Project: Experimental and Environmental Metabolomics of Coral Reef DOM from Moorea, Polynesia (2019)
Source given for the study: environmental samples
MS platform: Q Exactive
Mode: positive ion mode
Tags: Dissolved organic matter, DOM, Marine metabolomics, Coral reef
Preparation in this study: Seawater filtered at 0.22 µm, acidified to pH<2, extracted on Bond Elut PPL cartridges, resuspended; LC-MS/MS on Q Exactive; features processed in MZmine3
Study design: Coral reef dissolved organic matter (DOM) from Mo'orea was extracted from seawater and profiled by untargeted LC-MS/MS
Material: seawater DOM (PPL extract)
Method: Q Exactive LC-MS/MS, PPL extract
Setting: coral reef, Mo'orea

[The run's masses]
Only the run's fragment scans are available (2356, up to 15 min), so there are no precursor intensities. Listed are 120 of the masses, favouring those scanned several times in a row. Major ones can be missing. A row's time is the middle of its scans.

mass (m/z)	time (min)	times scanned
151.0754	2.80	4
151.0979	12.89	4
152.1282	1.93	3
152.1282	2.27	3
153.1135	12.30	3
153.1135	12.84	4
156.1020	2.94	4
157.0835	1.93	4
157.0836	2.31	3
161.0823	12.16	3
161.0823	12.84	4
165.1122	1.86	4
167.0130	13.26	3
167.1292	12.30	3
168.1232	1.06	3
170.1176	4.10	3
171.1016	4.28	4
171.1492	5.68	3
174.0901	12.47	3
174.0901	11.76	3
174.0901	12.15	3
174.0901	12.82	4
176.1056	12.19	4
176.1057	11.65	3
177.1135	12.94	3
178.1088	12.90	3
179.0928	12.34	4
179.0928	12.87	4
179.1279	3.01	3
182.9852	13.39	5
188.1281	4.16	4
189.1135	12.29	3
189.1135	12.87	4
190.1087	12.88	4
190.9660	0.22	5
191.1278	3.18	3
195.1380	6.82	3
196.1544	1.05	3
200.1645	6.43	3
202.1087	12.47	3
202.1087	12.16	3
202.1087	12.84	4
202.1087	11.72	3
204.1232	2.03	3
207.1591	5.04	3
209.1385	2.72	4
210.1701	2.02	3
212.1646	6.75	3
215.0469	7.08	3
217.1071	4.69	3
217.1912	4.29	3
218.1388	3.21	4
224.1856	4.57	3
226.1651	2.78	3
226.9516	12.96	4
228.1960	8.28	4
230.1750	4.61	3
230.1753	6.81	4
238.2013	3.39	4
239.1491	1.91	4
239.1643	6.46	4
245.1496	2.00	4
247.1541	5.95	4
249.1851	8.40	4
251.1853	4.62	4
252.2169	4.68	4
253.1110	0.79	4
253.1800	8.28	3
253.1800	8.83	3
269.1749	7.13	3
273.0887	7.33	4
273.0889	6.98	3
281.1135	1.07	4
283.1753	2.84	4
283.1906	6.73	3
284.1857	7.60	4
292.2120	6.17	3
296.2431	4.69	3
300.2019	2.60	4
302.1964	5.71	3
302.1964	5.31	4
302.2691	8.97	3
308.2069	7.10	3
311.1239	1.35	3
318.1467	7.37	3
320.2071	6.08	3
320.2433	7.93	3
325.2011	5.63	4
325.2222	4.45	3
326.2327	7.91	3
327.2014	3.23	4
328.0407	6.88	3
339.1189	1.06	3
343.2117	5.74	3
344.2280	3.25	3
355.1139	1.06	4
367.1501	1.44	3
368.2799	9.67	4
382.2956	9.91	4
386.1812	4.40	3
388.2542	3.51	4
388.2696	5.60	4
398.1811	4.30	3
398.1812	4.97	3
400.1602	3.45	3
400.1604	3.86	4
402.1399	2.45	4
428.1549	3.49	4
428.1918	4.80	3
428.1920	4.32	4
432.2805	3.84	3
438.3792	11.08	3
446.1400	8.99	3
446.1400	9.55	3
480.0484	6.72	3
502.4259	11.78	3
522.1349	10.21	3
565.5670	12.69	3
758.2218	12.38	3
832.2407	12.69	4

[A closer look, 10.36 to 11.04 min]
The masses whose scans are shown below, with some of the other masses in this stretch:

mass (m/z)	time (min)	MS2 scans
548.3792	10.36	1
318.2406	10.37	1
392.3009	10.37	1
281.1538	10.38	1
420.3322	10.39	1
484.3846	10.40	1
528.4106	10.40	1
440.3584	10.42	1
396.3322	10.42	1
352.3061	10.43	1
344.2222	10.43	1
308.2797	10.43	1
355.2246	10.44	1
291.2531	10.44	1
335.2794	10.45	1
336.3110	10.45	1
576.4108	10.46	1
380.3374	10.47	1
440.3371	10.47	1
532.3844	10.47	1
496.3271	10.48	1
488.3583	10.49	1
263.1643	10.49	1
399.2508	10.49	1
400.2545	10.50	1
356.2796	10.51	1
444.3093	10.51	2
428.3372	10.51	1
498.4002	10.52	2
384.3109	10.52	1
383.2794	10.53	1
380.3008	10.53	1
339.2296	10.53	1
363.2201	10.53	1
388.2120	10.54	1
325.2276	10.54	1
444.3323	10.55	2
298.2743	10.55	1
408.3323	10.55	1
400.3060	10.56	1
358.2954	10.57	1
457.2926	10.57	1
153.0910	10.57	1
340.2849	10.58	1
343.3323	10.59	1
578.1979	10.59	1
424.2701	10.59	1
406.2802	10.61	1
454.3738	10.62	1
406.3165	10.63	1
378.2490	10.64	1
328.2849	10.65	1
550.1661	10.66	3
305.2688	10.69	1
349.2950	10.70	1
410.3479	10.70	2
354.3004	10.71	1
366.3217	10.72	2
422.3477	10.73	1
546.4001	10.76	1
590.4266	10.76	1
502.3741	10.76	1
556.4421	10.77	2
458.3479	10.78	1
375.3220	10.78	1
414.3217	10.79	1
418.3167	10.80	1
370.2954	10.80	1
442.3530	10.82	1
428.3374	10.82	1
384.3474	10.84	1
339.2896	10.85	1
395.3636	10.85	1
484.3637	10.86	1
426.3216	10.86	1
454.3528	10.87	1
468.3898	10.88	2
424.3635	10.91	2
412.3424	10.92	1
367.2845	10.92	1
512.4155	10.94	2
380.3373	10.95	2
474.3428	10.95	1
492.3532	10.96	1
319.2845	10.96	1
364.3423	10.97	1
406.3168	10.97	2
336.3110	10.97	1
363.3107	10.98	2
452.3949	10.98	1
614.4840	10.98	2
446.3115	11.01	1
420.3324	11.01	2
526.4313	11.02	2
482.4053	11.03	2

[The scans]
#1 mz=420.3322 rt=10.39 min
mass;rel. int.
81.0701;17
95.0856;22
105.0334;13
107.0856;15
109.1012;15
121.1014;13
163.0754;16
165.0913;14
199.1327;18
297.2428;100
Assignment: Ion C22H46NO6+, likely [M+NH4]+ of C22H42O6; structure open. A better scan would help confirm this. Estimated probability 0.82.
Peaks:
m/z 199.1327 C11H19O3+
m/z 165.0913 C10H13O2+
m/z 163.0754 C10H11O2+
m/z 121.1014 C9H13+
m/z 109.1012 C8H13+
m/z 107.0856 C8H11+
m/z 105.0334 C7H5O+
m/z 95.0856 C7H11+
m/z 81.0701 C6H9+

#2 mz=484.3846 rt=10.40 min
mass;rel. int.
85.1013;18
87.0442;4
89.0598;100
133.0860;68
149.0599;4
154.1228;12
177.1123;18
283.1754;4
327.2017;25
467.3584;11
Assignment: [M+NH4]+ of C24H50O8; a weak lead is CCCCCCCCCCOCCOCCOCCOCCOCCOCCOCCO or something close to it. Estimated probability 0.64. Class: Organooxygen compounds.
Peaks:
m/z 467.3584 C24H51O8+ (NH3 lost)
m/z 327.2017 C14H31O8+
m/z 177.1123 C8H17O4+
m/z 154.1228 C9H16NO+
m/z 133.0860 C6H13O3+
m/z 89.0598 C4H9O2+
m/z 85.1013 C6H13+

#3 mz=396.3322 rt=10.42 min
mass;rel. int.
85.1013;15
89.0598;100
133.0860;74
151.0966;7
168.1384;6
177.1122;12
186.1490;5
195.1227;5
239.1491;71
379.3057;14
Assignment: Ion C20H46NO6+, likely [M+NH4]+ of C20H42O6; structure open. Estimated probability 0.95. Class: Organooxygen compounds.
Peaks:
m/z 379.3057 C20H43O6+ (NH3 lost)
m/z 239.1491 C10H23O6+
m/z 195.1227 C8H19O5+
m/z 186.1490 C10H20NO2+
m/z 177.1122 C8H17O4+
m/z 168.1384 C10H18NO+
m/z 151.0966 C6H15O4+
m/z 133.0860 C6H13O3+
m/z 89.0598 C4H9O2+
m/z 85.1013 C6H13+
Candidates for C20H42O6 [M+NH4]+, with the chance of each:
2-[2-[2-[2-(2-decoxyethoxy)ethoxy]ethoxy]ethoxy]ethanol, CCCCCCCCCCOCCOCCOCCOCCOCCO (52%)
CCCCC(C)CCCCOCCOCCOCCOCCOCCO (6%)
CCCCCCC(C)CCOCCOCCOCCOCCOCCO (5%)
CC(C)CCCCCCCOCCOCCOCCOCCOCCO (4%)
CCCCCC(C)CCCOCCOCCOCCOCCOCCO (4%)
something else (29%)

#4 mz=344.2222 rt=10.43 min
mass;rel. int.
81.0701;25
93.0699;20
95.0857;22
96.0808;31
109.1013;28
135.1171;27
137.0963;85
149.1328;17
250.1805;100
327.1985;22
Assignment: Tentative composition C21H30NO3+. Estimated probability 0.84.
Peaks:
m/z 250.1805 C15H24NO2+ (C6H6O lost)
m/z 149.1328 C11H17+
m/z 137.0963 C9H13O+
m/z 135.1171 C10H15+
m/z 109.1013 C8H13+
m/z 96.0808 C6H10N+
m/z 95.0857 C7H11+
m/z 93.0699 C7H9+
m/z 81.0701 C6H9+

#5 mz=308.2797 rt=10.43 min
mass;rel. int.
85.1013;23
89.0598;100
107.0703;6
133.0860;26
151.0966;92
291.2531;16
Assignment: [M+NH4]+ of C16H34O4; a weak lead is 2-[2-(2-decoxyethoxy)ethoxy]ethanol, CCCCCCCCCCOCCOCCOCCO or something close to it. Estimated probability 0.56. Class: Organooxygen compounds.
Peaks:
m/z 291.2531 C16H35O4+ (NH3 lost)
m/z 151.0966 C6H15O4+
m/z 107.0703 C4H11O3+
m/z 85.1013 C6H13+

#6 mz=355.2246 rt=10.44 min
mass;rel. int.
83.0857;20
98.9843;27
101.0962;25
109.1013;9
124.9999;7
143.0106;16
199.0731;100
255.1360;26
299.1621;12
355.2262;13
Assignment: Ion C16H36O6P+, likely [M+H]+ of C16H35O6P; structure open. Estimated probability 0.98. Class: Organic phosphoric acids and derivatives.
Peaks:
m/z 355.2262 C16H36O6P+ (precursor)
m/z 299.1621 C12H28O6P+ (C4H8 lost)
m/z 255.1360 C10H24O5P+
m/z 199.0731 C6H16O5P+
m/z 143.0106 C2H8O5P+
m/z 124.9999 C2H6O4P+
m/z 109.1013 C8H13+
m/z 101.0962 C6H13O+
m/z 98.9843 H4O4P+
m/z 83.0857 C6H11+
Candidates for C16H35O6P [M+H]+, with the chance of each:
CCCCOCCOP(=O)(OCCCC)OCCOCCCC (in silico) (22%)
something else (78%)

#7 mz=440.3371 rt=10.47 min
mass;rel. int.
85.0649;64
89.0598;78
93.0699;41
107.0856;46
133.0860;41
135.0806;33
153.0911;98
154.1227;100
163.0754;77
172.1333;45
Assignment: Tentative composition C25H46NO5+. Estimated probability 0.82.
Peaks:
m/z 172.1333 C9H18NO2+
m/z 163.0754 C10H11O2+
m/z 154.1227 C9H16NO+
m/z 153.0911 C9H13O2+
m/z 135.0806 C9H11O+
m/z 107.0856 C8H11+
m/z 93.0699 C7H9+
m/z 85.0649 C5H9O+

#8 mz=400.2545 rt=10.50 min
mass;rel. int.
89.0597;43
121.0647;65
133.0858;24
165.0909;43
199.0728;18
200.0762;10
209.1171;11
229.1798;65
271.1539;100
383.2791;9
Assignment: Tentative composition C17H38NO9+. This spectrum alone may not be enough to confirm it. Estimated probability 0.61.
Peaks:
m/z 271.1539 C14H23O5+
m/z 209.1171 C12H17O3+
m/z 200.0762 C5H14NO7+
m/z 165.0909 C10H13O2+
m/z 133.0858 C6H13O3+
m/z 121.0647 C8H9O+
m/z 89.0597 C4H9O2+

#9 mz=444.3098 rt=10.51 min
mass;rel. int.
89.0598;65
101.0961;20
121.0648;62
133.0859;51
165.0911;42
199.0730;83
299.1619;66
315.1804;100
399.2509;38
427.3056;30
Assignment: Tentative composition C20H47NO7P+. A better scan would help confirm this. Estimated probability 0.79.
Peaks:
m/z 399.2509 C18H40O7P+ (C2H7N lost)
m/z 299.1619 C12H28O6P+
m/z 199.0730 C6H16O5P+
m/z 165.0911 C10H13O2+
m/z 133.0859 C6H13O3+
m/z 121.0648 C8H9O+
m/z 101.0961 C6H13O+
m/z 89.0598 C4H9O2+

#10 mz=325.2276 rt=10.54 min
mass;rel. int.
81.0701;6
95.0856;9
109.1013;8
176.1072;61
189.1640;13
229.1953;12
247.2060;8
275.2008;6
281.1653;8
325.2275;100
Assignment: The ion is C21H29N2O+. Estimated probability 1.00. Class: Benzene and substituted derivatives.
Peaks:
m/z 325.2275 C21H29N2O+ (precursor)
m/z 281.1653 C18H21N2O+ (C3H8 lost)
m/z 247.2060 C17H27O+ (C4H2N2 lost)
m/z 229.1953 C17H25+ (C4H4N2O lost)
m/z 189.1640 C14H21+
m/z 176.1072 C11H14NO+
m/z 109.1013 C8H13+
m/z 95.0856 C7H11+
m/z 81.0701 C6H9+

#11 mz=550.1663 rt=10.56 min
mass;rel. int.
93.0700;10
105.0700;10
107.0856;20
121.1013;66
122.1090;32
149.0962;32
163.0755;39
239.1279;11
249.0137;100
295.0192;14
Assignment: Tentative formulas, best first: C28H33KNO6S+ 0.09. By mass alone: 149.0962 C10H13O+, 121.1013 C9H13+, 107.0856 C8H11+, 105.0700 C8H9+, 93.0700 C7H9+.

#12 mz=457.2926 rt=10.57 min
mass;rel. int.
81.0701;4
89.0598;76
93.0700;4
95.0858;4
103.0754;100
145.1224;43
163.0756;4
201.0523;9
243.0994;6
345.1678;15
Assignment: By mass alone: 145.1224 C8H17O2+, 103.0754 C5H11O2+, 89.0598 C4H9O2+. Commonly read as 89.0598 (polyethylene glycol unit), though other structures fit.

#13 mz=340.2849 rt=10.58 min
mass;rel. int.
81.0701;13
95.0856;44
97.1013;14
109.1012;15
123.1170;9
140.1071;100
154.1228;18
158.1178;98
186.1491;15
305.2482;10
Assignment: The ion is C20H38NO3+. Estimated probability 1.00.
Peaks:
m/z 305.2482 C20H33O2+ (H2O + NH3 lost)
m/z 186.1491 C10H20NO2+
m/z 158.1178 C8H16NO2+
m/z 154.1228 C9H16NO+
m/z 140.1071 C8H14NO+
m/z 123.1170 C9H15+
m/z 109.1012 C8H13+
m/z 97.1013 C7H13+
m/z 95.0856 C7H11+
m/z 81.0701 C6H9+

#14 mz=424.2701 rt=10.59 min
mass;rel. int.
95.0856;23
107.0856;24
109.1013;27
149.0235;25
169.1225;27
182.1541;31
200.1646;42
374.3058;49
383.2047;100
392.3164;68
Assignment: Tentative composition C23H38NO6+. Estimated probability 0.53.
Peaks:
m/z 200.1646 C11H22NO2+
m/z 182.1541 C11H20NO+
m/z 169.1225 C10H17O2+
m/z 149.0235 C8H5O3+
m/z 109.1013 C8H13+
m/z 107.0856 C8H11+
m/z 95.0856 C7H11+

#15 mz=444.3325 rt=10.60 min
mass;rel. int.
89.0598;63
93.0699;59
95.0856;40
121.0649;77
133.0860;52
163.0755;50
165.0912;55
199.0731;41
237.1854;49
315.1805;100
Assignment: The ion is C24H46NO6+. Estimated probability 0.96. Class: Benzene and substituted derivatives. A better scan would help confirm this.
Peaks:
m/z 315.1805 C16H27O6+
m/z 237.1854 C15H25O2+
m/z 165.0912 C10H13O2+
m/z 163.0755 C10H11O2+
m/z 121.0649 C8H9O+
m/z 95.0856 C7H11+
m/z 93.0699 C7H9+

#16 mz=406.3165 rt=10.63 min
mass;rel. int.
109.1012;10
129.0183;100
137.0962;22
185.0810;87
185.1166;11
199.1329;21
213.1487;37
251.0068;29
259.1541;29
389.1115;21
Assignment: Ion C21H44NO6+, likely [M+NH4]+ of C21H40O6; structure open. Estimated probability 0.92. Class: Fatty Acyls. A better scan would help confirm this.
Peaks:
m/z 213.1487 C12H21O3+
m/z 199.1329 C11H19O3+
m/z 185.1166 C10H17O3+
m/z 185.0810 C9H13O4+
m/z 137.0962 C9H13O+
m/z 129.0183 C5H5O4+
m/z 109.1012 C8H13+
Candidates for C21H40O6 [M+NH4]+, with the chance of each:
CCCCOCCOCCOC(=O)CCCCCCCCCCCC(=O)O (in silico) (15%)
something else (85%)

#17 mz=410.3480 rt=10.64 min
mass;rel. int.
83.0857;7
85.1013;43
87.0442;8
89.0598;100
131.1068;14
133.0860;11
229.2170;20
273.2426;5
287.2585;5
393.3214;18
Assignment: [M+NH4]+ of C21H44O6; a weak lead is 2-[2-[2-[2-(2-undecoxyethoxy)ethoxy]ethoxy]ethoxy]ethanol, CCCCCCCCCCCOCCOCCOCCOCCOCCO or something close to it. Estimated probability 0.51. Class: Organooxygen compounds.
Peaks:
m/z 393.3214 C21H45O6+ (NH3 lost)
m/z 131.1068 C7H15O2+
m/z 87.0442 C4H7O2+
m/z 85.1013 C6H13+
m/z 83.0857 C6H11+

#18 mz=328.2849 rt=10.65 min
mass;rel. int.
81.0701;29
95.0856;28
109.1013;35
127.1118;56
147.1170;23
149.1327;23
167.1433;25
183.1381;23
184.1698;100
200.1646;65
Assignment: The ion is C19H38NO3+. Estimated probability 1.00.
Peaks:
m/z 200.1646 C11H22NO2+
m/z 184.1698 C11H22NO+
m/z 183.1381 C11H19O2+
m/z 167.1433 C11H19O+
m/z 149.1327 C11H17+
m/z 147.1170 C11H15+
m/z 127.1118 C8H15O+
m/z 109.1013 C8H13+
m/z 95.0856 C7H11+
m/z 81.0701 C6H9+

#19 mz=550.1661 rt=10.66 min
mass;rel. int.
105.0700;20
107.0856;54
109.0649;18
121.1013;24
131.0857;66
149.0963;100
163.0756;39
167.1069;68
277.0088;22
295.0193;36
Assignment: Tentative formulas, best first: C20H34NNaO13P+ 0.22. By mass alone: 167.1069 C10H15O2+, 149.0963 C10H13O+, 131.0857 C10H11+, 121.1013 C9H13+, 109.0649 C7H9O+, 107.0856 C8H11+, 105.0700 C8H9+.

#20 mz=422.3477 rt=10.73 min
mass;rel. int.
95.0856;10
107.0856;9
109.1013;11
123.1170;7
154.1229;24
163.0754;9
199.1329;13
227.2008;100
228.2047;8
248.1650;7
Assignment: The ion is C22H48NO6+. Estimated probability 0.99.
Peaks:
m/z 227.2008 C14H27O2+
m/z 199.1329 C11H19O3+
m/z 163.0754 C10H11O2+
m/z 154.1229 C9H16NO+
m/z 123.1170 C9H15+
m/z 109.1013 C8H13+
m/z 107.0856 C8H11+
m/z 95.0856 C7H11+

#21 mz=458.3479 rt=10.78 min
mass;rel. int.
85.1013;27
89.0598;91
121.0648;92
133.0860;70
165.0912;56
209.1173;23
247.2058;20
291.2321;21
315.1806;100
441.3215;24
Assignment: The ion is C25H48NO6+. Estimated probability 1.00. Class: Benzene and substituted derivatives.
Peaks:
m/z 441.3215 C25H45O6+ (NH3 lost)
m/z 315.1806 C16H27O6+
m/z 247.2058 C17H27O+
m/z 209.1173 C12H17O3+
m/z 165.0912 C10H13O2+
m/z 121.0648 C8H9O+
m/z 85.1013 C6H13+

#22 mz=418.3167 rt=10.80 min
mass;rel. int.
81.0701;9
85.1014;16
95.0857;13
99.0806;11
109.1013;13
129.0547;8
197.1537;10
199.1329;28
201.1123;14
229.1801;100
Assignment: Ion C22H44NO6+, likely [M+NH4]+ of C22H40O6; structure open. Estimated probability 0.95.
Peaks:
m/z 229.1801 C13H25O3+
m/z 201.1123 C10H17O4+
m/z 199.1329 C11H19O3+
m/z 197.1537 C12H21O2+
m/z 129.0547 C6H9O3+
m/z 109.1013 C8H13+
m/z 99.0806 C6H11O+
m/z 95.0857 C7H11+
m/z 85.1014 C6H13+
m/z 81.0701 C6H9+

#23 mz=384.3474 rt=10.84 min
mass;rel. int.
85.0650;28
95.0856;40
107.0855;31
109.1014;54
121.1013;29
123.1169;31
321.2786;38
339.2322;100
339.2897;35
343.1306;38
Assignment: Tentative composition C23H46NO3+. Estimated probability 0.82.
Peaks:
m/z 339.2897 C21H39O3+ (C2H7N lost)
m/z 321.2786 C21H37O2+
m/z 123.1169 C9H15+
m/z 121.1013 C9H13+
m/z 109.1014 C8H13+
m/z 107.0855 C8H11+
m/z 95.0856 C7H11+
m/z 85.0650 C5H9O+

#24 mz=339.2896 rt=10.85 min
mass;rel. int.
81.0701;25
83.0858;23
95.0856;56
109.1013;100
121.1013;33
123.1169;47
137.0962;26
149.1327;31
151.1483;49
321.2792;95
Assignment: The ion is C21H39O3+. Estimated probability 0.99.
Peaks:
m/z 321.2792 C21H37O2+ (H2O lost)
m/z 151.1483 C11H19+
m/z 149.1327 C11H17+
m/z 137.0962 C9H13O+
m/z 123.1169 C9H15+
m/z 121.1013 C9H13+
m/z 109.1013 C8H13+
m/z 95.0856 C7H11+
m/z 83.0858 C6H11+
m/z 81.0701 C6H9+

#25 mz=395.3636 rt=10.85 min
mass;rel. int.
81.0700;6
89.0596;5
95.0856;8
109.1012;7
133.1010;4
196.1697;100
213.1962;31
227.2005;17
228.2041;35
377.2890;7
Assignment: Tentative composition C24H47N2O2+. Estimated probability 0.82.
Peaks:
m/z 227.2005 C14H27O2+
m/z 213.1962 C12H25N2O+
m/z 196.1697 C12H22NO+
m/z 133.1010 C10H13+
m/z 109.1012 C8H13+
m/z 95.0856 C7H11+
m/z 81.0700 C6H9+

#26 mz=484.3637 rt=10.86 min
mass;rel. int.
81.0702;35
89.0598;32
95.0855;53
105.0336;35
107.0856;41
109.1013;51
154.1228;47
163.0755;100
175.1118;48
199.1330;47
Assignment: Tentative composition C27H50NO6+. Estimated probability 0.85.
Peaks:
m/z 199.1330 C11H19O3+
m/z 175.1118 C12H15O+
m/z 163.0755 C10H11O2+
m/z 154.1228 C9H16NO+
m/z 109.1013 C8H13+
m/z 107.0856 C8H11+
m/z 105.0336 C7H5O+
m/z 95.0855 C7H11+
m/z 81.0702 C6H9+

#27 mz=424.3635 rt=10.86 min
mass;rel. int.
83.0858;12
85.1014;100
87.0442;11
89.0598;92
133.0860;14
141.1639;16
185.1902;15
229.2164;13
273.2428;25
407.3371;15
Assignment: [M+NH4]+ of C22H46O6; probably Laureth-5, CCCCCCCCCCCCOCCOCCOCCOCCOCCO or a near isomer. Estimated probability 0.71. Class: Organooxygen compounds.
Peaks:
m/z 407.3371 C22H47O6+ (NH3 lost)
m/z 229.2164 C14H29O2+
m/z 185.1902 C12H25O+
m/z 141.1639 C10H21+
m/z 87.0442 C4H7O2+
m/z 85.1014 C6H13+
m/z 83.0858 C6H11+

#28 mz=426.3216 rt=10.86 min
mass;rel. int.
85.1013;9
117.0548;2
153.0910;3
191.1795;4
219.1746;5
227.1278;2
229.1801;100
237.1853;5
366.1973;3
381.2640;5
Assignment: Ion C24H44NO5+, likely [M+NH4]+ of C24H40O5; structure open. Estimated probability 0.93.
Peaks:
m/z 381.2640 C22H37O5+ (C2H7N lost)
m/z 237.1853 C15H25O2+
m/z 229.1801 C13H25O3+
m/z 219.1746 C15H23O+
m/z 191.1795 C14H23+
m/z 85.1013 C6H13+

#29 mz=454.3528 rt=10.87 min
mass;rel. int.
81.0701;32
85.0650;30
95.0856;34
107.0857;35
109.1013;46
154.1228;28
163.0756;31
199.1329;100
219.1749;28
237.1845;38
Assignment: The ion is C26H48NO5+. Estimated probability 0.98.
Peaks:
m/z 237.1845 C15H25O2+
m/z 219.1749 C15H23O+
m/z 199.1329 C11H19O3+
m/z 163.0756 C10H11O2+
m/z 154.1228 C9H16NO+
m/z 109.1013 C8H13+
m/z 107.0857 C8H11+
m/z 95.0856 C7H11+
m/z 85.0650 C5H9O+
m/z 81.0701 C6H9+

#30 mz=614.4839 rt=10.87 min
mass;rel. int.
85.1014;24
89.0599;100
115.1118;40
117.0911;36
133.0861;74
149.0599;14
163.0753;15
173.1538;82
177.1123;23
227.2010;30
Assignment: Ion C31H68NO10+, likely [M+NH4]+ of C31H64O10; structure open. Estimated probability 0.90. Class: Organooxygen compounds.
Peaks:
m/z 227.2010 C14H27O2+
m/z 177.1123 C8H17O4+
m/z 173.1538 C10H21O2+
m/z 163.0753 C10H11O2+
m/z 149.0599 C9H9O2+
m/z 133.0861 C6H13O3+
m/z 117.0911 C6H13O2+
m/z 115.1118 C7H15O+
m/z 89.0599 C4H9O2+
m/z 85.1014 C6H13+
Candidates for C31H64O10 [M+NH4]+, with the chance of each:
CCCCOCC(C)OCC(C)OCC(C)OCC(C)OCC(C)OCC(C)OCC(C)OCC(C)OCC(C)O (43%)
CCCCOC(C)COC(C)COC(C)COC(C)COC(C)COC(C)COC(C)COC(C)COC(C)CO (14%)
something else (43%)

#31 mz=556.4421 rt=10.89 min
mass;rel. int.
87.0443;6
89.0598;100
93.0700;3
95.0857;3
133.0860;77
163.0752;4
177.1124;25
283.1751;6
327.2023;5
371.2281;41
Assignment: [M+NH4]+ of C28H58O9; probably Octaethylene glycol monododecyl ether, CCCCCCCCCCCCOCCOCCOCCOCCOCCOCCOCCOCCO or a near isomer. Estimated probability 0.72. Class: Organooxygen compounds.
Peaks:
m/z 371.2281 C16H35O9+
m/z 327.2023 C14H31O8+
m/z 283.1751 C12H27O7+
m/z 177.1124 C8H17O4+
m/z 163.0752 C10H11O2+
m/z 133.0860 C6H13O3+
m/z 89.0598 C4H9O2+
m/z 87.0443 C4H7O2+

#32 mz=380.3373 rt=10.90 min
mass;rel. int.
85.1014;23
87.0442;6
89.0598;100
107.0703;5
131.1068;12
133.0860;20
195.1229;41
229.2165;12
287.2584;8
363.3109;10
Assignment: [M+NH4]+ of C20H42O5: 3,6,9,12-Tetraoxatetracosan-1-ol, CCCCCCCCCCCCOCCOCCOCCOCCO, or an isomer much like it. Estimated probability 0.92. Class: Organooxygen compounds.
Peaks:
m/z 363.3109 C20H43O5+ (NH3 lost)
m/z 287.2584 C17H35O3+
m/z 195.1229 C8H19O5+
m/z 131.1068 C7H15O2+
m/z 107.0703 C4H11O3+
m/z 87.0442 C4H7O2+
m/z 85.1014 C6H13+
Candidates for C20H42O5 [M+NH4]+, with the chance of each:
3,6,9,12-Tetraoxatetracosan-1-ol, CCCCCCCCCCCCOCCOCCOCCOCCO (33%)
CCCCCCCCCCOCCOCCOCC(C)OCC(C)O (in silico) (7%)
something else (60%)

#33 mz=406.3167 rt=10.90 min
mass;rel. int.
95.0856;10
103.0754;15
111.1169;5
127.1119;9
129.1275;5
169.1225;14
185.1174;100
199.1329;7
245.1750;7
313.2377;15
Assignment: Ion C21H44NO6+, likely [M+NH4]+ of C21H40O6; structure open. Estimated probability 0.96. Class: Fatty Acyls.
Peaks:
m/z 313.2377 C18H33O4+
m/z 245.1750 C13H25O4+
m/z 199.1329 C11H19O3+
m/z 185.1174 C10H17O3+
m/z 169.1225 C10H17O2+
m/z 129.1275 C8H17O+
m/z 127.1119 C8H15O+
m/z 111.1169 C8H15+
m/z 103.0754 C5H11O2+
m/z 95.0856 C7H11+

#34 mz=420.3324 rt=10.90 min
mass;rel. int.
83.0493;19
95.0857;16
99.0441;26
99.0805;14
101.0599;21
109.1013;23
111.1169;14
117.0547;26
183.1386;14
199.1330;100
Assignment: Tentative composition C22H46NO6+. Estimated probability 0.61.
Peaks:
m/z 199.1330 C11H19O3+
m/z 183.1386 C11H19O2+
m/z 117.0547 C5H9O3+
m/z 111.1169 C8H15+
m/z 109.1013 C8H13+
m/z 101.0599 C5H9O2+
m/z 99.0805 C6H11O+
m/z 99.0441 C5H7O2+
m/z 95.0857 C7H11+
m/z 83.0493 C5H7O+

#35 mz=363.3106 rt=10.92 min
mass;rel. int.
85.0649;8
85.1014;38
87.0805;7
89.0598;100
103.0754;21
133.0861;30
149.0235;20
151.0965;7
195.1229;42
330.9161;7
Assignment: Comes out with scan 32, and together they fit one molecule, C20H42O5, as [M+NH4]+ there and [M+H]+ here. [M+H]+ of C20H42O5; a weak lead is 3,6,9,12-Tetraoxatetracosan-1-ol, CCCCCCCCCCCCOCCOCCOCCOCCO or something close to it. Estimated probability 0.56. Class: Organooxygen compounds.
Peaks:
m/z 195.1229 C8H19O5+
m/z 151.0965 C6H15O4+
m/z 103.0754 C5H11O2+
m/z 87.0805 C5H11O+
m/z 85.1014 C6H13+
m/z 85.0649 C5H9O+
Candidates for C20H42O5 [M+H]+, with the chance of each:
3,6,9,12-Tetraoxatetracosan-1-ol, CCCCCCCCCCCCOCCOCCOCCOCCO (29%)
2-[2-[2-[2-(3-methylundecoxy)ethoxy]ethoxy]ethoxy]ethanol, CCCCCCCCC(C)CCOCCOCCOCCOCCO (3%)
something else (68%)

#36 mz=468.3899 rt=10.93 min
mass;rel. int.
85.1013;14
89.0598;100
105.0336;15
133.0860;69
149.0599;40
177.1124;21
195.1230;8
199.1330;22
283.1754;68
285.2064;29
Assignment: Ion C24H54NO7+, likely [M+NH4]+ of C24H50O7; structure open. Estimated probability 0.79. Class: Organooxygen compounds.
Peaks:
m/z 283.1754 C12H27O7+
m/z 199.1330 C11H19O3+
m/z 195.1230 C8H19O5+
m/z 149.0599 C9H9O2+
m/z 105.0336 C7H5O+
m/z 85.1013 C6H13+
Candidates for C24H50O7 [M+NH4]+, with the chance of each:
Hexaethylene glycol monododecyl ether, CCCCCCCCCCCCOCCOCCOCCOCCOCCOCCO (38%)
CCCCCCCCCCC(C)OCCOCCOCCOCCOCCOCCO (in silico) (5%)
something else (57%)

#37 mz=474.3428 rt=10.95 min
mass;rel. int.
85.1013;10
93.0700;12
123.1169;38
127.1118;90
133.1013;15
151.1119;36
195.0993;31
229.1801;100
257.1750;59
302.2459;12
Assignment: Tentative composition C25H48NO7+. Estimated probability 0.75.
Peaks:
m/z 257.1750 C14H25O4+
m/z 229.1801 C13H25O3+
m/z 151.1119 C10H15O+
m/z 133.1013 C10H13+
m/z 127.1118 C8H15O+
m/z 123.1169 C9H15+
m/z 93.0700 C7H9+
m/z 85.1013 C6H13+

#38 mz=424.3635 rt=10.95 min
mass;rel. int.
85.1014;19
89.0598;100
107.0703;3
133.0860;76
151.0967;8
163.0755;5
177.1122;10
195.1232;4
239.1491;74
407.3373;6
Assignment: [M+NH4]+ of C22H46O6; probably Laureth-5, CCCCCCCCCCCCOCCOCCOCCOCCOCCO or a near isomer. Estimated probability 0.80. Class: Organooxygen compounds.
Peaks:
m/z 407.3373 C22H47O6+ (NH3 lost)
m/z 239.1491 C10H23O6+
m/z 195.1232 C8H19O5+
m/z 151.0967 C6H15O4+
m/z 85.1014 C6H13+

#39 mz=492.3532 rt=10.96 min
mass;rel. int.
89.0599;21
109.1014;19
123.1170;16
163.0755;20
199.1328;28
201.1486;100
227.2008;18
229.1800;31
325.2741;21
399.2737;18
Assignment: Ion C25H50NO8+, likely [M+NH4]+ of C25H46O8; structure open. Estimated probability 0.74.
Peaks:
m/z 399.2737 C22H39O6+
m/z 325.2741 C20H37O3+
m/z 229.1800 C13H25O3+
m/z 227.2008 C14H27O2+
m/z 201.1486 C11H21O3+
m/z 199.1328 C11H19O3+
m/z 163.0755 C10H11O2+
m/z 123.1170 C9H15+
m/z 109.1014 C8H13+
m/z 89.0599 C4H9O2+

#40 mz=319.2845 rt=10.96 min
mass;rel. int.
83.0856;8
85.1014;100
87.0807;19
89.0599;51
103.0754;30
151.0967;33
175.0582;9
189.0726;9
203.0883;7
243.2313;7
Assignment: [M+H]+ of C18H38O4; a weak lead is Triethylene Glycol Monododecyl Ether, CCCCCCCCCCCCOCCOCCOCCO or something close to it. Estimated probability 0.55. Class: Organooxygen compounds.
Peaks:
m/z 243.2313 C15H31O2+ (C3H8O2 lost)
m/z 151.0967 C6H15O4+
m/z 103.0754 C5H11O2+
m/z 87.0807 C5H11O+
m/z 85.1014 C6H13+
m/z 83.0856 C6H11+

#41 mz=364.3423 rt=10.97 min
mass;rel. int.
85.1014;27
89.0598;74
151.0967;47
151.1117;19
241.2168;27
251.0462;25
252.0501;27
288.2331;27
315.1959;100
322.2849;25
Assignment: Ion C20H46NO4+, likely [M+NH4]+ of C20H42O4; structure open.

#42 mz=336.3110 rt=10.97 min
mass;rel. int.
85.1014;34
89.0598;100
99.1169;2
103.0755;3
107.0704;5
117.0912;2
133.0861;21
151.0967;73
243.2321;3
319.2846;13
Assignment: Elutes with scan 40, and together they fit one molecule, C18H38O4, as [M+H]+ there and [M+NH4]+ here. [M+NH4]+ of C18H38O4; probably Triethylene Glycol Monododecyl Ether, CCCCCCCCCCCCOCCOCCOCCO or a near isomer. Estimated probability 0.72. Class: Organooxygen compounds.
Peaks:
m/z 319.2846 C18H39O4+ (NH3 lost)
m/z 151.0967 C6H15O4+
m/z 107.0704 C4H11O3+
m/z 85.1014 C6H13+

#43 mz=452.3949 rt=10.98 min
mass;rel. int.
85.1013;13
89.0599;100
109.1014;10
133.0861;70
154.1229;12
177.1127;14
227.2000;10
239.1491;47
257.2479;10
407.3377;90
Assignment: [M+NH4]+ of C24H50O6; a weak lead is CCCCCCCCCCCCCCOCCOCCOCCOCCOCCO or something close to it. Estimated probability 0.51. Class: Organooxygen compounds.
Peaks:
m/z 407.3377 C22H47O6+ (C2H7N lost)
m/z 239.1491 C10H23O6+
m/z 227.2000 C14H27O2+
m/z 154.1229 C9H16NO+
m/z 109.1014 C8H13+
m/z 85.1013 C6H13+
Candidates for C24H50O6 [M+NH4]+, with the chance of each:
CCCCCCCCCCCCCCOCCOCCOCCOCCOCCO (27%)
something else (73%)

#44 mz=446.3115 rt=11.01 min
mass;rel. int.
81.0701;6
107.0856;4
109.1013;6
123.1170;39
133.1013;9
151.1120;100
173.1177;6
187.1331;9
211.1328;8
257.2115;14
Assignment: Ion C23H44NO7+, likely [M+NH4]+ of C23H40O7; structure open. Estimated probability 0.91.
Peaks:
m/z 257.2115 C15H29O3+
m/z 211.1328 C12H19O3+
m/z 187.1331 C10H19O3+
m/z 173.1177 C9H17O3+
m/z 151.1120 C10H15O+
m/z 133.1013 C10H13+
m/z 123.1170 C9H15+
m/z 109.1013 C8H13+
m/z 107.0856 C8H11+
m/z 81.0701 C6H9+

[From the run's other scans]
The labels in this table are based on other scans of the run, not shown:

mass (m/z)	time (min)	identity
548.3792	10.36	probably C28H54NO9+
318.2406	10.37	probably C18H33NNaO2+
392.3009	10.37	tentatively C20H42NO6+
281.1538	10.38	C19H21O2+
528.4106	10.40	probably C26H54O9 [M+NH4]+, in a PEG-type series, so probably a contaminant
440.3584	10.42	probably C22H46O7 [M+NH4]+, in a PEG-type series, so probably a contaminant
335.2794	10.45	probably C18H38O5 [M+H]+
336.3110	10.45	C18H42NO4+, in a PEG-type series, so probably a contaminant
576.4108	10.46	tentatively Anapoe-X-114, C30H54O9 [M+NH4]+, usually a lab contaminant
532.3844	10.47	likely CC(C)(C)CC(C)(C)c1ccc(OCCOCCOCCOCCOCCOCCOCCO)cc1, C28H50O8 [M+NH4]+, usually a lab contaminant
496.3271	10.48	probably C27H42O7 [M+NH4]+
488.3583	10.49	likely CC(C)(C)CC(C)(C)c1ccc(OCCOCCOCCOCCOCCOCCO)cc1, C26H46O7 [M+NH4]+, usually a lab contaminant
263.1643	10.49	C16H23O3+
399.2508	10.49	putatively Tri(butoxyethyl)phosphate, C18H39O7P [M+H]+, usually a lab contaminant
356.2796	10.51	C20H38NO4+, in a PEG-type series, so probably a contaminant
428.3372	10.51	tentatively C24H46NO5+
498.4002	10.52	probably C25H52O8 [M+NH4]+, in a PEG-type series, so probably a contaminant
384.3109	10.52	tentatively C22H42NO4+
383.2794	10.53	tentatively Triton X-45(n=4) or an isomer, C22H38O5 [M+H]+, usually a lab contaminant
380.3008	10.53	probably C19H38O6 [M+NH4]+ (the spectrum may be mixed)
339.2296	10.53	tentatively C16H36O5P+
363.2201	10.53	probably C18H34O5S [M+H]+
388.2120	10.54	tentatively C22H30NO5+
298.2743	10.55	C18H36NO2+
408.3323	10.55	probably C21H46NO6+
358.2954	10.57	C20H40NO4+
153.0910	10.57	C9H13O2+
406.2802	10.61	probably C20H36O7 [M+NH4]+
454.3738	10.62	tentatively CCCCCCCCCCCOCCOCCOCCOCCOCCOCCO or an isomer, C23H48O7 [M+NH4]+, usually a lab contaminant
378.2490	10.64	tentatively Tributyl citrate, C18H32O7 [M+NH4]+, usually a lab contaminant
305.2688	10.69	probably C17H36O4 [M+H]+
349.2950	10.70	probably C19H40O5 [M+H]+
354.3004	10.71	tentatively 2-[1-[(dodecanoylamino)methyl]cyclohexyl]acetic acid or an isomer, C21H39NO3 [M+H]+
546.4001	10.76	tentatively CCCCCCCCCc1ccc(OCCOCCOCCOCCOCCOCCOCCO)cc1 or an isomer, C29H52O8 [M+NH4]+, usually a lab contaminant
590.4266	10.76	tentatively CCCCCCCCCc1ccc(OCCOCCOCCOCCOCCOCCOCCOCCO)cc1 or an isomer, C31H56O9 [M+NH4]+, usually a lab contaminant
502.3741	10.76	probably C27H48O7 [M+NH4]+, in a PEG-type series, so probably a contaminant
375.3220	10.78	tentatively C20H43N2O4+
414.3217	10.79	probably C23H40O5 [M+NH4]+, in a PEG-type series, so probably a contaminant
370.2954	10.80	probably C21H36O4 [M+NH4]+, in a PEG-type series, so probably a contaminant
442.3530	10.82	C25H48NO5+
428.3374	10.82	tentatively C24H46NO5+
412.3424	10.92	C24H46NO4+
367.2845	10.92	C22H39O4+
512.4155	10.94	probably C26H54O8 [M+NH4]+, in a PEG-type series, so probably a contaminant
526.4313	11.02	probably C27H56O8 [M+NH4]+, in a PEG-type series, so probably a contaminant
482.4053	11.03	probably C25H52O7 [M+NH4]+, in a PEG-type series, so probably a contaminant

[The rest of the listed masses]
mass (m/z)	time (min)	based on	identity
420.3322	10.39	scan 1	probably C22H42O6 [M+NH4]+
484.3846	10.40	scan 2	tentatively CCCCCCCCCCOCCOCCOCCOCCOCCOCCOCCO or an isomer, C24H50O8 [M+NH4]+, usually a lab contaminant
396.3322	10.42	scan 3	probably C20H42O6 [M+NH4]+, in a PEG-type series, so probably a contaminant
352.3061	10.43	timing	probably [M+NH4]+ of the molecule that gives 335.2794 (C18H38O5)
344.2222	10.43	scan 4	tentatively C21H30NO3+
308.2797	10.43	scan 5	tentatively 2-[2-(2-decoxyethoxy)ethoxy]ethanol or an isomer, C16H34O4 [M+NH4]+, usually a lab contaminant
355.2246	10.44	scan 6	probably C16H35O6P [M+H]+
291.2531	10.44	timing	probably [M+H]+ of the molecule that gives 308.2797 (tentatively 2-[2-(2-decoxyethoxy)ethoxy]ethanol or an isomer), usually a lab contaminant
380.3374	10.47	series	likely a PEG-type polymer or detergent, in a series with steps of C2H4O
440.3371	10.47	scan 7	tentatively C25H46NO5+
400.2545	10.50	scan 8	tentatively C17H38NO9+
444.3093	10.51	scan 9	tentatively C20H47NO7P+
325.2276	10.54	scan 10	C21H29N2O+
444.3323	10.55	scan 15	probably C24H46NO6+, in a PEG-type series, so probably a contaminant
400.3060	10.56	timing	probably [M+NH4]+ of the molecule that gives 383.2794 (tentatively Triton X-45(n=4) or an isomer), usually a lab contaminant
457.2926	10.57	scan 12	unknown
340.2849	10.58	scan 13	C20H38NO3+
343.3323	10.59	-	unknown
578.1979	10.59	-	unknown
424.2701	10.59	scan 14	tentatively C23H38NO6+
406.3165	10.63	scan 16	probably C21H40O6 [M+NH4]+
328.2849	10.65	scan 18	C19H38NO3+
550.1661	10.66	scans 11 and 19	unknown
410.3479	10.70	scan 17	tentatively 2-[2-[2-[2-(2-undecoxyethoxy)ethoxy]ethoxy]ethoxy]ethanol or an isomer, C21H44O6 [M+NH4]+, usually a lab contaminant
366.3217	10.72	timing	probably [M+NH4]+ of the molecule that gives 349.2950 (C19H40O5)
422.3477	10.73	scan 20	C22H48NO6+
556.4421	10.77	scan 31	likely Octaethylene glycol monododecyl ether or an isomer, C28H58O9 [M+NH4]+, usually a lab contaminant
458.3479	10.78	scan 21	C25H48NO6+, in a PEG-type series, so probably a contaminant
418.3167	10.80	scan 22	probably C22H40O6 [M+NH4]+
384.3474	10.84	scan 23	tentatively C23H46NO3+
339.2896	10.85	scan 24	C21H39O3+
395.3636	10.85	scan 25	tentatively C24H47N2O2+
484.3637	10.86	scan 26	tentatively C27H50NO6+
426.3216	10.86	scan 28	probably C24H40O5 [M+NH4]+
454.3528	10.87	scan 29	C26H48NO5+
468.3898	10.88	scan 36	probably C24H50O7 [M+NH4]+, in a PEG-type series, so probably a contaminant
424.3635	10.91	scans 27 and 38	likely Laureth-5 or an isomer, C22H46O6 [M+NH4]+, usually a lab contaminant
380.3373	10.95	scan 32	3,6,9,12-Tetraoxatetracosan-1-ol or an isomer, C20H42O5 [M+NH4]+, usually a lab contaminant
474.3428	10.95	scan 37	tentatively C25H48NO7+
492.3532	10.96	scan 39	probably C25H46O8 [M+NH4]+
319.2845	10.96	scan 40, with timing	probably [M+H]+ of the molecule that gives 336.3110 (likely Triethylene Glycol Monododecyl Ether or an isomer), usually a lab contaminant
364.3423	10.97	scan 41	probably C20H42O4 [M+NH4]+, in a PEG-type series, so probably a contaminant
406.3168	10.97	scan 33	probably C21H40O6 [M+NH4]+
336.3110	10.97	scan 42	likely Triethylene Glycol Monododecyl Ether or an isomer, C18H38O4 [M+NH4]+, usually a lab contaminant
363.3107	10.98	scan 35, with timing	probably [M+H]+ of the molecule that gives 380.3373 (3,6,9,12-Tetraoxatetracosan-1-ol or an isomer), usually a lab contaminant
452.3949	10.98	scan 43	tentatively CCCCCCCCCCCCCCOCCOCCOCCOCCOCCO or an isomer, C24H50O6 [M+NH4]+, usually a lab contaminant
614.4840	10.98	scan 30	probably C31H64O10 [M+NH4]+
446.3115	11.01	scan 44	probably C23H40O7 [M+NH4]+
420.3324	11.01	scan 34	tentatively C22H46NO6+

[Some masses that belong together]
- At 10.43 min, 2 masses probably come from one molecule, tentatively 2-[2-(2-decoxyethoxy)ethoxy]ethanol or an isomer (C16H34O4), usually a lab contaminant: 308.2797 [M+NH4]+ and 291.2531 [M+H]+.
- At 10.45 min, 2 masses probably come from one molecule, C18H38O5: 335.2794 [M+H]+ and 352.3061 [M+NH4]+.
- At 10.53 min, 2 masses probably come from one molecule, tentatively Triton X-45(n=4) or an isomer (C22H38O5), usually a lab contaminant: 383.2794 [M+H]+ and 400.3060 [M+NH4]+.
- At 10.70 min, 2 masses probably come from one molecule, C19H40O5: 349.2950 [M+H]+ and 366.3217 [M+NH4]+.
- At 10.95 min, 2 masses probably come from one molecule, 3,6,9,12-Tetraoxatetracosan-1-ol or an isomer (C20H42O5), usually a lab contaminant: 380.3373 [M+NH4]+ and 363.3107 [M+H]+.
- At 10.97 min, 2 masses probably come from one molecule, likely Triethylene Glycol Monododecyl Ether or an isomer (C18H38O4), usually a lab contaminant: 336.3110 [M+NH4]+ and 319.2845 [M+H]+.